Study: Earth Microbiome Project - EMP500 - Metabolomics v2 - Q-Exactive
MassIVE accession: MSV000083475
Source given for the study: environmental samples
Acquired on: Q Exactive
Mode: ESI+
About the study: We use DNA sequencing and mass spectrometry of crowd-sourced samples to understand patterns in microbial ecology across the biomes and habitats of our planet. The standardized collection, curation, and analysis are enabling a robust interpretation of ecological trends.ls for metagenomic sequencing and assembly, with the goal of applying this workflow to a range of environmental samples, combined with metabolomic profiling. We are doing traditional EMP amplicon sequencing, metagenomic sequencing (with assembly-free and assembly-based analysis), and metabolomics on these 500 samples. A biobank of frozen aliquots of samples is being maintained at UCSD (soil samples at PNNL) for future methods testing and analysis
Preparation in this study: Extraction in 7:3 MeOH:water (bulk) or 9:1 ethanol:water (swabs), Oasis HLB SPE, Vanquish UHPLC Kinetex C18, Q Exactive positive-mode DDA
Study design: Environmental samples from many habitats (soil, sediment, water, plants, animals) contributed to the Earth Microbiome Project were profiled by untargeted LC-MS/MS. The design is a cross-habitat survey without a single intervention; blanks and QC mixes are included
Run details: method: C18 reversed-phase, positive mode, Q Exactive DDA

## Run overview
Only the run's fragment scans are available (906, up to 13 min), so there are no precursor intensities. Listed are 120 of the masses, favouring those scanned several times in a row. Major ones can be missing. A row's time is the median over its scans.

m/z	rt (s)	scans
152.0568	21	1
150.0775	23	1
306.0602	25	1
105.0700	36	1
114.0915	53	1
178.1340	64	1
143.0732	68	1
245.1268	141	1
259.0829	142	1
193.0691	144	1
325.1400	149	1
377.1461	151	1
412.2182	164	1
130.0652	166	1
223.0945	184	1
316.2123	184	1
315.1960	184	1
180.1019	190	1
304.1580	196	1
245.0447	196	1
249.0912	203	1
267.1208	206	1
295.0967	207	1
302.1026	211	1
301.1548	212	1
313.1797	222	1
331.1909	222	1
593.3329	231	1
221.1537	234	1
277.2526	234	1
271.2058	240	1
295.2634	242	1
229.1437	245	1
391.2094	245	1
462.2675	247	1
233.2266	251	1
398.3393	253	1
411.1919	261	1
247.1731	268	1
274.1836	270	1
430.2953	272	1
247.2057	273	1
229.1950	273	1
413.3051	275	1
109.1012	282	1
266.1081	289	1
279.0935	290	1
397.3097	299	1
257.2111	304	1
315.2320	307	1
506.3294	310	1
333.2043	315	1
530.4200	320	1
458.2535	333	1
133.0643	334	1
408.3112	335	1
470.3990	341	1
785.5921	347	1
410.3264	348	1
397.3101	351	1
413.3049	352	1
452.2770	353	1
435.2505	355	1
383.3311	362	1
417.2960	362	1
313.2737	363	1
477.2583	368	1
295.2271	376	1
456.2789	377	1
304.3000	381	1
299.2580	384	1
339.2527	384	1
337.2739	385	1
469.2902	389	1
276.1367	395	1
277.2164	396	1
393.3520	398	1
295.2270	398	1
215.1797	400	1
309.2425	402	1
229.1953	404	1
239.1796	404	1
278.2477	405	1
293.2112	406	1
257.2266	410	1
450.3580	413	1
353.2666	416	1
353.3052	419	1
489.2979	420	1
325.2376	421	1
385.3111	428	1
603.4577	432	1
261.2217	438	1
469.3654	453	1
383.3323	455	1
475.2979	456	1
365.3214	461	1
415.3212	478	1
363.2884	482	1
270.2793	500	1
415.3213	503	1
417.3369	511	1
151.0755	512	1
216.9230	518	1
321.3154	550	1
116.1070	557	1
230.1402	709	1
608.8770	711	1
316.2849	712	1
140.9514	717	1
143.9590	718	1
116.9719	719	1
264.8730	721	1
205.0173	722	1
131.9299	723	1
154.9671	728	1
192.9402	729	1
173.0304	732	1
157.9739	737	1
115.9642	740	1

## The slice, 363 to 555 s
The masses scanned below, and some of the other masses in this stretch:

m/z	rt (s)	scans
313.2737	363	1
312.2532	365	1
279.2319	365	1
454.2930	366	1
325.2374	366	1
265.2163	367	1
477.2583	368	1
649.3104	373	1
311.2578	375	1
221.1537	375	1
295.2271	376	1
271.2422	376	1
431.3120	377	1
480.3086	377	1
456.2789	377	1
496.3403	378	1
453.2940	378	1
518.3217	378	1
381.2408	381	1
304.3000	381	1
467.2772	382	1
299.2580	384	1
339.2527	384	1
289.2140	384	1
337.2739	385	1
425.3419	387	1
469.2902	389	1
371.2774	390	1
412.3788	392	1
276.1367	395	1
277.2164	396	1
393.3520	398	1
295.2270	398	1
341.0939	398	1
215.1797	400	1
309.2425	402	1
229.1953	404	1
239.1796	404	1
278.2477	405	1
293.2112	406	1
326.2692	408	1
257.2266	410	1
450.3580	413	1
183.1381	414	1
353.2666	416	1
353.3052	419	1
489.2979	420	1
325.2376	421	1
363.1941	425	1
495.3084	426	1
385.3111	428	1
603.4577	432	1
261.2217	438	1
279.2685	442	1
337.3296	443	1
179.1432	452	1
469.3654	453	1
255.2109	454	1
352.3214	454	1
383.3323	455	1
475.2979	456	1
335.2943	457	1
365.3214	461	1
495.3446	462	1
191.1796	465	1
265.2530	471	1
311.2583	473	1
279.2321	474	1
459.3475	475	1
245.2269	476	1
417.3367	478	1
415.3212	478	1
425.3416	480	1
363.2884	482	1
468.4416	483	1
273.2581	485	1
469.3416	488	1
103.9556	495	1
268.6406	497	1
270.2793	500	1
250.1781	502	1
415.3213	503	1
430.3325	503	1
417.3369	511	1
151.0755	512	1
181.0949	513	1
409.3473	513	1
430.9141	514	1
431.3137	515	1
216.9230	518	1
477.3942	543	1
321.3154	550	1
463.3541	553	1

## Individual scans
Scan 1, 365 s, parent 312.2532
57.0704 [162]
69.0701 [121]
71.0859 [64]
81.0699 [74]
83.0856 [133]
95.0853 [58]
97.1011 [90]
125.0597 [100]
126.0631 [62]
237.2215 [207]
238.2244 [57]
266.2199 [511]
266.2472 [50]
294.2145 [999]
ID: Tentative composition C18H34NO3+. Much of the strong signal is not assigned to this ion.

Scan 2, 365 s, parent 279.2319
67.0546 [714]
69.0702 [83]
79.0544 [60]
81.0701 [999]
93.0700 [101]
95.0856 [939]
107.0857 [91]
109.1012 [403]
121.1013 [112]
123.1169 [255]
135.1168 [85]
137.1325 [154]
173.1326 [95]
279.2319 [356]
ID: The ion is C18H31O2+. Likely class: Fatty Acyls.
Peaks:
67.0546 C5H7+
69.0702 C5H9+
79.0544 C6H7+
81.0701 C6H9+
93.0700 C7H9+
95.0856 C7H11+
107.0857 C8H11+
109.1012 C8H13+
123.1169 C9H15+
135.1168 C10H15+
137.1325 C10H17+
279.2319 C18H31O2+ (precursor)

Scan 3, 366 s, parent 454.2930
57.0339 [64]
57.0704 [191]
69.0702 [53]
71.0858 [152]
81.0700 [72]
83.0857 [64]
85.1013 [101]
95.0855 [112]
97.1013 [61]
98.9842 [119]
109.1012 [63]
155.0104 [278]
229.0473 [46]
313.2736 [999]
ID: LPE 16:0, C21H44NO7P, [M+H]+; lysophosphatidylethanolamine by its class-specific fragments. The spectrum gives chain length, not branching or attachment site.
Peaks:
57.0339 C3H5O+
57.0704 C4H9+
69.0702 C5H9+
71.0858 C5H11+
81.0700 C6H9+
83.0857 C6H11+
85.1013 C6H13+
95.0855 C7H11+
97.1013 C7H13+
98.9842 H4O4P+
109.1012 C8H13+
155.0104 C3H8O5P+
229.0473 C6H14O7P+
313.2736 C19H37O3+

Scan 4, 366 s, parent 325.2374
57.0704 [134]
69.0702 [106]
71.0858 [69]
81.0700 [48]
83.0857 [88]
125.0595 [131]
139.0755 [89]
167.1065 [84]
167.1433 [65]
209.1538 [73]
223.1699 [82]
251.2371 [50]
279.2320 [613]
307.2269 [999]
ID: Ion C19H33O4+, likely [M+H]+ of C19H32O4; structure open.
Peaks:
57.0704 C4H9+
69.0702 C5H9+
71.0858 C5H11+
81.0700 C6H9+
83.0857 C6H11+
125.0595 C7H9O2+
139.0755 C8H11O2+
167.1065 C10H15O2+
167.1433 C11H19O+
209.1538 C13H21O2+
223.1699 C14H23O2+
251.2371 C17H31O+ loss of C2H2O3
279.2320 C18H31O2+ loss of CH2O2
307.2269 C19H31O3+ loss of H2O

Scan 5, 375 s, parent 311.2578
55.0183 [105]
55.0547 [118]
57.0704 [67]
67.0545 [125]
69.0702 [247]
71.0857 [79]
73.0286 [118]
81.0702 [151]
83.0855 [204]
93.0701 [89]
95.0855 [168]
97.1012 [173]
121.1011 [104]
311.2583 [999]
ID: The ion is C19H35O3+. Likely class: Glycerolipids.
Peaks:
55.0183 C3H3O+
55.0547 C4H7+
57.0704 C4H9+
67.0545 C5H7+
69.0702 C5H9+
71.0857 C5H11+
73.0286 C3H5O2+
81.0702 C6H9+
83.0855 C6H11+
93.0701 C7H9+
95.0855 C7H11+
97.1012 C7H13+
311.2583 C19H35O3+ (precursor)

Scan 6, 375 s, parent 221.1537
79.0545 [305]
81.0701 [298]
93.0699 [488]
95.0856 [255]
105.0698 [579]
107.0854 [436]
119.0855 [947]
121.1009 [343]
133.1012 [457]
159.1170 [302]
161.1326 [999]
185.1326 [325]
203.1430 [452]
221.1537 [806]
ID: The ion is C14H21O2+.
Peaks:
79.0545 C6H7+
81.0701 C6H9+
93.0699 C7H9+
95.0856 C7H11+
105.0698 C8H9+
107.0854 C8H11+
119.0855 C9H11+
133.1012 C10H13+ loss of C4H8O2
159.1170 C12H15+ loss of C2H6O2
161.1326 C12H17+ loss of C2H4O2
185.1326 C14H17+ loss of 2 H2O
203.1430 C14H19O+ loss of H2O
221.1537 C14H21O2+ (precursor)

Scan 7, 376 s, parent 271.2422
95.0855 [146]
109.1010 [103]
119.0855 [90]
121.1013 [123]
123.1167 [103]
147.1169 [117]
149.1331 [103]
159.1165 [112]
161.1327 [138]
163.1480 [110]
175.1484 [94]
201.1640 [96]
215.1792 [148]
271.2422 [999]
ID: The ion is C20H31+.
Peaks:
95.0855 C7H11+
109.1010 C8H13+
119.0855 C9H11+
123.1167 C9H15+
147.1169 C11H15+
149.1331 C11H17+
159.1165 C12H15+
161.1327 C12H17+
163.1480 C12H19+
175.1484 C13H19+ loss of C7H12
201.1640 C15H21+ loss of C5H10
215.1792 C16H23+ loss of C4H8
271.2422 C20H31+ (precursor)

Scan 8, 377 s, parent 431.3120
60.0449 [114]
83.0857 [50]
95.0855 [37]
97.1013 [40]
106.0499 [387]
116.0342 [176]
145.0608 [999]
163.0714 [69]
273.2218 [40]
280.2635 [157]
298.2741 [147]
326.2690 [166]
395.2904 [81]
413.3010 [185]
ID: Ion C22H43N2O6+, likely [M+H]+ of C22H42N2O6; structure open. Likely class: Carboxylic acids and derivatives.
Peaks:
60.0449 C2H6NO+
83.0857 C6H11+
106.0499 C3H8NO3+
116.0342 C4H6NO3+
145.0608 C5H9N2O3+
163.0714 C5H11N2O4+
280.2635 C18H34NO+
298.2741 C18H36NO2+
326.2690 C19H36NO3+
395.2904 C22H39N2O4+ loss of 2 H2O
413.3010 C22H41N2O5+ loss of H2O

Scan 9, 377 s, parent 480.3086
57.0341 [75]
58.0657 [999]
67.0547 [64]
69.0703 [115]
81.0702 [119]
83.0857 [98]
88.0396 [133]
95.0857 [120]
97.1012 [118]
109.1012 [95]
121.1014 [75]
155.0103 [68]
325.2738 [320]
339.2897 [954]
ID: LPE 18:1, C23H46NO7P, [M+H]+; lysophosphatidylethanolamine by its class-specific fragments.
Peaks:
57.0341 C3H5O+
58.0657 C3H8N+
67.0547 C5H7+
69.0703 C5H9+
81.0702 C6H9+
83.0857 C6H11+
88.0396 C3H6NO2+
95.0857 C7H11+
97.1012 C7H13+
109.1012 C8H13+
155.0103 C3H8O5P+
325.2738 C20H37O3+
339.2897 C21H39O3+

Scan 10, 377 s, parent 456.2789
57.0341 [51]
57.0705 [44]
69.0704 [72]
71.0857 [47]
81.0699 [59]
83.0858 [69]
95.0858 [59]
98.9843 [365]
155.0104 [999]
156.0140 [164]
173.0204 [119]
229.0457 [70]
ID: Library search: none. No confident formula. Low-mass fragments fit 95.0858 C7H11+, 83.0858 C6H11+, 81.0699 C6H9+, 69.0704 C5H9+, 57.0341 C3H5O+.

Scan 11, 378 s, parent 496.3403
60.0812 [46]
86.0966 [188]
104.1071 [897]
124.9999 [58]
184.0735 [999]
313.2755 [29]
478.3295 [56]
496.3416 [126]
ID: Level 3: LPC 16:0 | C24H50NO7P | [M+H]+.
Peaks:
60.0812 C3H10N+
86.0966 C5H12N+
104.1071 C5H14NO+
124.9999 C2H6O4P+
184.0735 C5H15NO4P+
478.3295 C24H49NO6P+ loss of H2O
496.3416 C24H51NO7P+ (precursor)

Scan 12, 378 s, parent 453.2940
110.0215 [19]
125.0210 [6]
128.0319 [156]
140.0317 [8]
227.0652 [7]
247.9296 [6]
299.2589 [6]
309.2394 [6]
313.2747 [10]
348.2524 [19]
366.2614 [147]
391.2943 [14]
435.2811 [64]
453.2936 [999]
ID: Comes out with scan 8, and together they fit one molecule, C22H42N2O6, as [M+H]+ there and [M+Na]+ here. So this ion is probably C22H42N2NaO6+.
Peaks:
110.0215 C3H5NNaO2+
128.0319 C3H7NNaO3+
140.0317 C4H7NNaO3+
313.2747 C19H37O3+
348.2524 C21H34NO3+
366.2614 C19H37NNaO4+ loss of C3H5NO2
391.2943 C21H40N2NaO3+ loss of CH2O3
453.2936 C22H42N2NaO6+ (precursor)
Candidates for C22H42N2O6 [M+Na]+, with the chance of each:
0.44 N-3-hydroxy-13-methyl-hexadecanoyl glycyl-serine, CC(C)CCCCCCCCCCCC(O)CC(=O)NCC(=O)NC(CO)C(=O)O
0.05 CCCCCCCCCCCCCCC(O)CC(=O)NCC(=O)NC(CO)C(=O)O (in silico)
0.51 something else

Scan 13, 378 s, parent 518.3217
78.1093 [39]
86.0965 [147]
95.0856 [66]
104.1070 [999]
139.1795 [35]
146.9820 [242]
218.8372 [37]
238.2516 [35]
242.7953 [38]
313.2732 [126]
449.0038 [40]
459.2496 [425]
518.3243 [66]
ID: Comes out with scan 11, and together they fit one molecule, C24H50NO7P, as [M+H]+ there and [M+Na]+ here. C24H50NO7P, seen as [M+Na]+: LPC 16:0. (lysophosphatidylcholine).
Peaks:
86.0965 C5H12N+
95.0856 C7H11+
104.1070 C5H14NO+
146.9820 C2H5NaO4P+
313.2732 C19H37O3+
459.2496 C21H41NaO7P+ loss of C3H9N
518.3243 C24H50NNaO7P+ (precursor)

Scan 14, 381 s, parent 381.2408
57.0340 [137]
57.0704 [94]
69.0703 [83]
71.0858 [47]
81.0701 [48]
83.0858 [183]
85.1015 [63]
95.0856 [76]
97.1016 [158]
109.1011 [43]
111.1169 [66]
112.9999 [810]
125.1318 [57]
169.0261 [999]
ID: Tentative composition C23H34NaO3+. Another ion of the same compound would help confirm this.
Peaks:
57.0340 C3H5O+
57.0704 C4H9+
69.0703 C5H9+
71.0858 C5H11+
81.0701 C6H9+
83.0858 C6H11+
85.1015 C6H13+
95.0856 C7H11+
97.1016 C7H13+
109.1011 C8H13+
111.1169 C8H15+
125.1318 C9H17+
169.0261 C9H6NaO2+

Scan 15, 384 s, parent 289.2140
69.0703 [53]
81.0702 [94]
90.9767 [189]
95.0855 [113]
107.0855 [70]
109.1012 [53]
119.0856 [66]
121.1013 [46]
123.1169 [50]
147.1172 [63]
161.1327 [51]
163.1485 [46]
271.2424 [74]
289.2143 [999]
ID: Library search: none. No confident formula. Low-mass fragments fit 163.1485 C12H19+, 123.1169 C9H15+, 109.1012 C8H13+, 107.0855 C8H11+, 95.0855 C7H11+, 81.0702 C6H9+, 69.0703 C5H9+.

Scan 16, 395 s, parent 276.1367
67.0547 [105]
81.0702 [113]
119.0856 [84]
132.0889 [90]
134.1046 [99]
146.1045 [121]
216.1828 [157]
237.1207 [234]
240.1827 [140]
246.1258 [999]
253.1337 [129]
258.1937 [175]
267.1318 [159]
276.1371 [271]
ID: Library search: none. No confident formula. Precursor loses CH2O to 246.1258. Low-mass fragments fit 119.0856 C9H11+, 81.0702 C6H9+, 67.0547 C5H7+.

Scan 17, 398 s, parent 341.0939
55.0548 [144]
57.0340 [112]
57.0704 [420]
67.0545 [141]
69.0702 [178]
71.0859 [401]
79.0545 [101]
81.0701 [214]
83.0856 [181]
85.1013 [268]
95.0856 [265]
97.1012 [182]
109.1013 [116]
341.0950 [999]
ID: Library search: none. Candidate ion formulas, none certain: C19H18O4P+, score 0.84. The first would be C19H17O4P as [M+H]+. Under C19H18O4P+: peaks explained: 95.0856 C7H11+, 83.0856 C6H11+, 81.0701 C6H9+, 79.0545 C6H7+, 71.0859 C5H11+, 69.0702 C5H9+, 67.0545 C5H7+, 57.0704 C4H9+, 57.0340 C3H5O+, 55.0548 C4H7+.

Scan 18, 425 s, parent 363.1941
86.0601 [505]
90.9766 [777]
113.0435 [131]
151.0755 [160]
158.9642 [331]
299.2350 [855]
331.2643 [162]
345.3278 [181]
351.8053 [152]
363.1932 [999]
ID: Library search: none. No confident formula. Low-mass fragments fit 151.0755 C9H11O2+, 86.0601 C4H8NO+.

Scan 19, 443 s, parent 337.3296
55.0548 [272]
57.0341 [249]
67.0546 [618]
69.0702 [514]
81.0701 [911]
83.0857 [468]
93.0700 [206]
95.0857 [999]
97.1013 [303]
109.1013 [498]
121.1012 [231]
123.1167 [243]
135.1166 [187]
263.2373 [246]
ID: Tentative composition C22H42NO+. What was isolated is the M+1 isotope of that ion.

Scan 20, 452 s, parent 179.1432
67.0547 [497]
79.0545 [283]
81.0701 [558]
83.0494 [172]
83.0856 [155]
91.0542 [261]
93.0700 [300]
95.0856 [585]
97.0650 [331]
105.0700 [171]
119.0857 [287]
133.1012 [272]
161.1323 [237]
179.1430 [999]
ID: The ion is C12H19O+. May be an in-source fragment.
Peaks:
67.0547 C5H7+
79.0545 C6H7+
81.0701 C6H9+ loss of C6H10O
83.0494 C5H7O+ loss of C7H12
83.0856 C6H11+ loss of C6H8O
91.0542 C7H7+ loss of C5H12O
93.0700 C7H9+ loss of C5H10O
95.0856 C7H11+ loss of C5H8O
97.0650 C6H9O+ loss of C6H10
105.0700 C8H9+ loss of C4H10O
119.0857 C9H11+ loss of C3H8O
133.1012 C10H13+ loss of C2H6O
161.1323 C12H17+ loss of H2O
179.1430 C12H19O+ (precursor)

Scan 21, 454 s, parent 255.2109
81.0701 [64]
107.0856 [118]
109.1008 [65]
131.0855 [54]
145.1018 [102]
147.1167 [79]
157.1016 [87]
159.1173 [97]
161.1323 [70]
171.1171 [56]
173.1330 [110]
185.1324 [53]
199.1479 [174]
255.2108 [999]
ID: The ion is C19H27+.
Peaks:
81.0701 C6H9+
107.0856 C8H11+
109.1008 C8H13+
131.0855 C10H11+
145.1018 C11H13+
147.1167 C11H15+
157.1016 C12H13+ loss of C7H14
159.1173 C12H15+ loss of C7H12
161.1323 C12H17+ loss of C7H10
171.1171 C13H15+ loss of C6H12
173.1330 C13H17+ loss of C6H10
185.1324 C14H17+ loss of C5H10
199.1479 C15H19+ loss of C4H8
255.2108 C19H27+ (precursor)

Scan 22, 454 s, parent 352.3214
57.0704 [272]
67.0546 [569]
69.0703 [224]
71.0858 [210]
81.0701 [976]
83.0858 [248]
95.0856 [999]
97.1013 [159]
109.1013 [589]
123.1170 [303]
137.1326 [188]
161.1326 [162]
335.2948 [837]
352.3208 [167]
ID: A weak lead: FA 22:3, C22H38O2, [M+NH4]+.
Peaks:
57.0704 C4H9+
67.0546 C5H7+
69.0703 C5H9+
71.0858 C5H11+
81.0701 C6H9+
83.0858 C6H11+
95.0856 C7H11+
97.1013 C7H13+
109.1013 C8H13+
123.1170 C9H15+
137.1326 C10H17+
161.1326 C12H17+
335.2948 C22H39O2+ loss of NH3
352.3208 C22H42NO2+ (precursor)

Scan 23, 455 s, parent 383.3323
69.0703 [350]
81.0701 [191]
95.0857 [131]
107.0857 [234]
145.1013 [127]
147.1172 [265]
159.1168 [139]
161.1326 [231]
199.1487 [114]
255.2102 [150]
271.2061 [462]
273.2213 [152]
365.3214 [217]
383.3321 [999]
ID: The ion is C27H43O+. Likely class: Steroids and steroid derivatives.
Peaks:
69.0703 C5H9+
81.0701 C6H9+
95.0857 C7H11+
107.0857 C8H11+
145.1013 C11H13+
147.1172 C11H15+
159.1168 C12H15+
161.1326 C12H17+
199.1487 C15H19+
255.2102 C19H27+
271.2061 C19H27O+
273.2213 C19H29O+
365.3214 C27H41+ loss of H2O
383.3321 C27H43O+ (precursor)
Candidates, with the chance of each:
0.18 CC(C)CC=CC(C)C1C(O)CC2C3CC=C4CC(O)CCC4(C)C3CCC21C as [M+H-H2O]+
0.07 CC(C)CC=CC(C)C1CC=C2C3=C(CCC21C)C1(C)CCC(O)CC1CC3 as [M+H]+
0.04 CC(C)CC=CC(C)(O)C1CCC2C3CC=C4CC(O)CCC4(C)C3CCC21C as [M+H-H2O]+
0.71 something else

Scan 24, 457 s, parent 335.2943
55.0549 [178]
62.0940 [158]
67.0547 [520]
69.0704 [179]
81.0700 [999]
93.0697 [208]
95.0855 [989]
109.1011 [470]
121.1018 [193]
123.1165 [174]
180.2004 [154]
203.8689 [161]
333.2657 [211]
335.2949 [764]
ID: Comes out with scan 22, and together they fit one molecule, C22H38O2, as [M+NH4]+ there and [M+H]+ here. So this ion is probably C22H39O2+.
Peaks:
55.0549 C4H7+
67.0547 C5H7+
69.0704 C5H9+
81.0700 C6H9+
93.0697 C7H9+
95.0855 C7H11+
109.1011 C8H13+
123.1165 C9H15+
335.2949 C22H39O2+ (precursor)

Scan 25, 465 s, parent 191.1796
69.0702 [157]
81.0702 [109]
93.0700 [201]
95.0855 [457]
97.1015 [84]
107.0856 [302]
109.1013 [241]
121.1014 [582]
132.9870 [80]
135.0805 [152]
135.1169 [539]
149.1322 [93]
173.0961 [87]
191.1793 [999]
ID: The ion is C14H23+.
Peaks:
69.0702 C5H9+
81.0702 C6H9+
93.0700 C7H9+ loss of C7H14
95.0855 C7H11+ loss of C7H12
97.1015 C7H13+ loss of C7H10
107.0856 C8H11+ loss of C6H12
109.1013 C8H13+ loss of C6H10
135.1169 C10H15+ loss of C4H8
149.1322 C11H17+ loss of C3H6
191.1793 C14H23+ (precursor)

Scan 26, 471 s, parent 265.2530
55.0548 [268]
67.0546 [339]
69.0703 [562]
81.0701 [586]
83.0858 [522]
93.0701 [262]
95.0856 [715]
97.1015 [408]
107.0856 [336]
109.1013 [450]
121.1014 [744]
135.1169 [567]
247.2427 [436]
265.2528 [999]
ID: C18H34O2, seen as [M+H-H2O]+: FA 18:1. The chain is known only by its carbons and double bonds. Compound class: fatty acid.
Peaks:
55.0548 C4H7+
67.0546 C5H7+
69.0703 C5H9+
81.0701 C6H9+
83.0858 C6H11+
93.0701 C7H9+
95.0856 C7H11+
97.1015 C7H13+
107.0856 C8H11+
109.1013 C8H13+
135.1169 C10H15+
247.2427 C18H31+ loss of H2O
265.2528 C18H33O+ (precursor)

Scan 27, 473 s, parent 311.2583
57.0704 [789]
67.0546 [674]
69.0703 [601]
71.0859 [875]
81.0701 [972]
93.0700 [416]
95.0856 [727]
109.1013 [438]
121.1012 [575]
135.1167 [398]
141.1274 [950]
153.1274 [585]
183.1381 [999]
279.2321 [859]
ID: The ion is C19H35O3+.
Peaks:
57.0704 C4H9+
67.0546 C5H7+
69.0703 C5H9+
71.0859 C5H11+
81.0701 C6H9+
93.0700 C7H9+
95.0856 C7H11+
109.1013 C8H13+
135.1167 C10H15+
141.1274 C9H17O+
153.1274 C10H17O+
183.1381 C11H19O2+
279.2321 C18H31O2+ loss of CH4O

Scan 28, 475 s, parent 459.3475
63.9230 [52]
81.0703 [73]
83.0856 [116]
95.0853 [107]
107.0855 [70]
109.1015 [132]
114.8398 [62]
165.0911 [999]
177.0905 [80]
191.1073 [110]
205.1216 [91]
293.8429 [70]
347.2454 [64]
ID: Ion C29H47O4+, likely [M+H]+ of C29H46O4; structure open. Likely class: Prenol lipids.
Peaks:
81.0703 C6H9+
83.0856 C6H11+
95.0853 C7H11+
107.0855 C8H11+
109.1015 C8H13+
165.0911 C10H13O2+
177.0905 C11H13O2+
191.1073 C12H15O2+
205.1216 C13H17O2+

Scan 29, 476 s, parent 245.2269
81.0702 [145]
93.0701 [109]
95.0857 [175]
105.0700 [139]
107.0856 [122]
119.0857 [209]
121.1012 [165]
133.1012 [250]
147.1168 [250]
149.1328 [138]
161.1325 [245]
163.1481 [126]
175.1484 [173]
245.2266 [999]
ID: The ion is C18H29+.
Peaks:
81.0702 C6H9+
93.0701 C7H9+
95.0857 C7H11+
105.0700 C8H9+
107.0856 C8H11+
119.0857 C9H11+
133.1012 C10H13+
147.1168 C11H15+ loss of C7H14
149.1328 C11H17+ loss of C7H12
161.1325 C12H17+ loss of C6H12
163.1481 C12H19+ loss of C6H10
175.1484 C13H19+ loss of C5H10
245.2266 C18H29+ (precursor)

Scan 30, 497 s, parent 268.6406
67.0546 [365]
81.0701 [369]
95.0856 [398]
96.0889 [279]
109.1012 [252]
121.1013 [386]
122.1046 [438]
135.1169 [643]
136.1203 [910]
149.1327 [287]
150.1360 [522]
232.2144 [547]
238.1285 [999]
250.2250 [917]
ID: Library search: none. No confident formula. Low-mass fragments fit 67.0546 C5H7+.

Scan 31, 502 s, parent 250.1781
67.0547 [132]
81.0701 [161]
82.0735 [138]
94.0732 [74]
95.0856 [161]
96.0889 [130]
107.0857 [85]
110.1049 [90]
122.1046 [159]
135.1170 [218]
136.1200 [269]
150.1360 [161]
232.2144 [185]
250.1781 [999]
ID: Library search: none. No confident formula. Low-mass fragments fit 95.0856 C7H11+, 81.0701 C6H9+, 67.0547 C5H7+.

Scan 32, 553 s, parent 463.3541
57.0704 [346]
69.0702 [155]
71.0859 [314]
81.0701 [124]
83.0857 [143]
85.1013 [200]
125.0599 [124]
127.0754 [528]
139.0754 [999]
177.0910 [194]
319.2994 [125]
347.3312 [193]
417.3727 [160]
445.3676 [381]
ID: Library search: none. No confident formula. Low-mass fragments fit 127.0754 C7H11O2+, 125.0599 C7H9O2+, 85.1013 C6H13+, 83.0857 C6H11+, 81.0701 C6H9+, 71.0859 C5H11+, 69.0702 C5H9+, 57.0704 C4H9+.

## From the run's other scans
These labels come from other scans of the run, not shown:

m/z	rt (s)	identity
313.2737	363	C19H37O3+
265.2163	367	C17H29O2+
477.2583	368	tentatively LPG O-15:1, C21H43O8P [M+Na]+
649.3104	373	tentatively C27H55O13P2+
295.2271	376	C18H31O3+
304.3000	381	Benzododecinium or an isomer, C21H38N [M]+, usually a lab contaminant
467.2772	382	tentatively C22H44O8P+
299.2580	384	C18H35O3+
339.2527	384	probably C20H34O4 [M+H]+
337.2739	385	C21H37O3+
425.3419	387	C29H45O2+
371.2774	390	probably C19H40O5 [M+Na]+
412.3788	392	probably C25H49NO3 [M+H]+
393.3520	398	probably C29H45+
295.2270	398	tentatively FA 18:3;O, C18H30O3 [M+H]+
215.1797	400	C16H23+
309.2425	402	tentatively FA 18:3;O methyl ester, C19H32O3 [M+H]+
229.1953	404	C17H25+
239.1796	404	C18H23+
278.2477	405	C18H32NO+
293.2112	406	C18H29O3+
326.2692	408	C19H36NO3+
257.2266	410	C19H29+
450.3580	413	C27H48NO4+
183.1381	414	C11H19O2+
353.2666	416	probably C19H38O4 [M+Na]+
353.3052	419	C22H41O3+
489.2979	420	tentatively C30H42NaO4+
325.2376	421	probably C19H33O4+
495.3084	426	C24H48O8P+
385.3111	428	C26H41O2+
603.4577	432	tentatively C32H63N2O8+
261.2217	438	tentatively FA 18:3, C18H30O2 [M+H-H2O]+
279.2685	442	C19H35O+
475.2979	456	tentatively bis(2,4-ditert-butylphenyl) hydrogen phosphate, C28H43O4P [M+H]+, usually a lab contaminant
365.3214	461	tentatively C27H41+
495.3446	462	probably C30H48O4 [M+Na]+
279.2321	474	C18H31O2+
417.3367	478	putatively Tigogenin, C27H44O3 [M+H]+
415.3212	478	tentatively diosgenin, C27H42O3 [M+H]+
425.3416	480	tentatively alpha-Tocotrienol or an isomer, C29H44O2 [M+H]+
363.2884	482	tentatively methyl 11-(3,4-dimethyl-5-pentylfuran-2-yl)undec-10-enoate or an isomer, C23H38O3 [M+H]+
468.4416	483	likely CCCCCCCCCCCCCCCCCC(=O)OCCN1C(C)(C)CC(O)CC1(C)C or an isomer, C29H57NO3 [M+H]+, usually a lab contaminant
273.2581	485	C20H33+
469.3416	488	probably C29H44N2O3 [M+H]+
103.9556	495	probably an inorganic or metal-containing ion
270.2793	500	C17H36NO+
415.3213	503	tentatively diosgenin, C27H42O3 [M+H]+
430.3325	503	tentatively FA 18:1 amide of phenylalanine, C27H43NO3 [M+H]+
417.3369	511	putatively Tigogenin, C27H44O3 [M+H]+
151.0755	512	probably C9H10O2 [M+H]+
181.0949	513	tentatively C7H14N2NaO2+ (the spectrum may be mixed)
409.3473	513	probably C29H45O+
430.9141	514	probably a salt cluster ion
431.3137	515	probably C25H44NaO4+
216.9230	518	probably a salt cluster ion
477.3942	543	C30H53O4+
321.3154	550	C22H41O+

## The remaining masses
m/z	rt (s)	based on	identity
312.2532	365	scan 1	tentatively C18H34NO3+ (the spectrum may be mixed)
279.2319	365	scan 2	C18H31O2+
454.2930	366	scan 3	LPE 16:0, C21H44NO7P [M+H]+
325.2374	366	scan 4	probably C19H32O4 [M+H]+
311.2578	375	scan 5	C19H35O3+
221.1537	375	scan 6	C14H21O2+
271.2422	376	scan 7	C20H31+
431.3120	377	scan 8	probably C22H42N2O6 [M+H]+
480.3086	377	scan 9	LPE 18:1, C23H46NO7P [M+H]+
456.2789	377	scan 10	unknown
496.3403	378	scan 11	LPC 16:0, C24H50NO7P [M+H]+
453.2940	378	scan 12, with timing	probably [M+Na]+ of the molecule that gives 431.3120 (C22H42N2O6)
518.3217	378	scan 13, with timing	probably [M+Na]+ of the molecule that gives 496.3403 (LPC 16:0)
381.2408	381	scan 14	tentatively C23H34NaO3+
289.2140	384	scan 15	unknown
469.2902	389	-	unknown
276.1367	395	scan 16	unknown
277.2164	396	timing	probably [M+H-H2O]+ of the molecule that gives 295.2270 (tentatively FA 18:3;O)
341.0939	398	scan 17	unknown
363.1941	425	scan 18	unknown
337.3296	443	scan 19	perhaps an isotope peak of C22H42NO+
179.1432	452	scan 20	C12H19O+
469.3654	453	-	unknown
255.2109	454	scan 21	C19H27+
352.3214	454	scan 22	tentatively FA 22:3, C22H38O2 [M+NH4]+
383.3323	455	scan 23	C27H43O+
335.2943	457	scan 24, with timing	probably [M+H]+ of the molecule that gives 352.3214 (tentatively FA 22:3)
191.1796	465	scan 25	C14H23+
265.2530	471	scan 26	putatively FA 18:1, C18H34O2 [M+H-H2O]+
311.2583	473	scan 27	C19H35O3+
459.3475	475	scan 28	probably C29H46O4 [M+H]+
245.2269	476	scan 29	C18H29+
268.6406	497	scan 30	unknown
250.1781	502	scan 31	unknown
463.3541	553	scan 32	unknown

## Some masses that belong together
- At 377 s, 2 masses probably come from one molecule, C22H42N2O6: 431.3120 [M+H]+ and 453.2940 [M+Na]+.
- At 378 s, 2 masses probably come from one molecule, LPC 16:0 (C24H50NO7P): 496.3403 [M+H]+ and 518.3217 [M+Na]+.
- At 398 s, 2 masses probably come from one molecule, tentatively FA 18:3;O (C18H30O3): 295.2270 [M+H]+ and 277.2164 [M+H-H2O]+.
- At 454 s, 2 masses probably come from one molecule, tentatively FA 22:3 (C22H38O2): 352.3214 [M+NH4]+ and 335.2943 [M+H]+.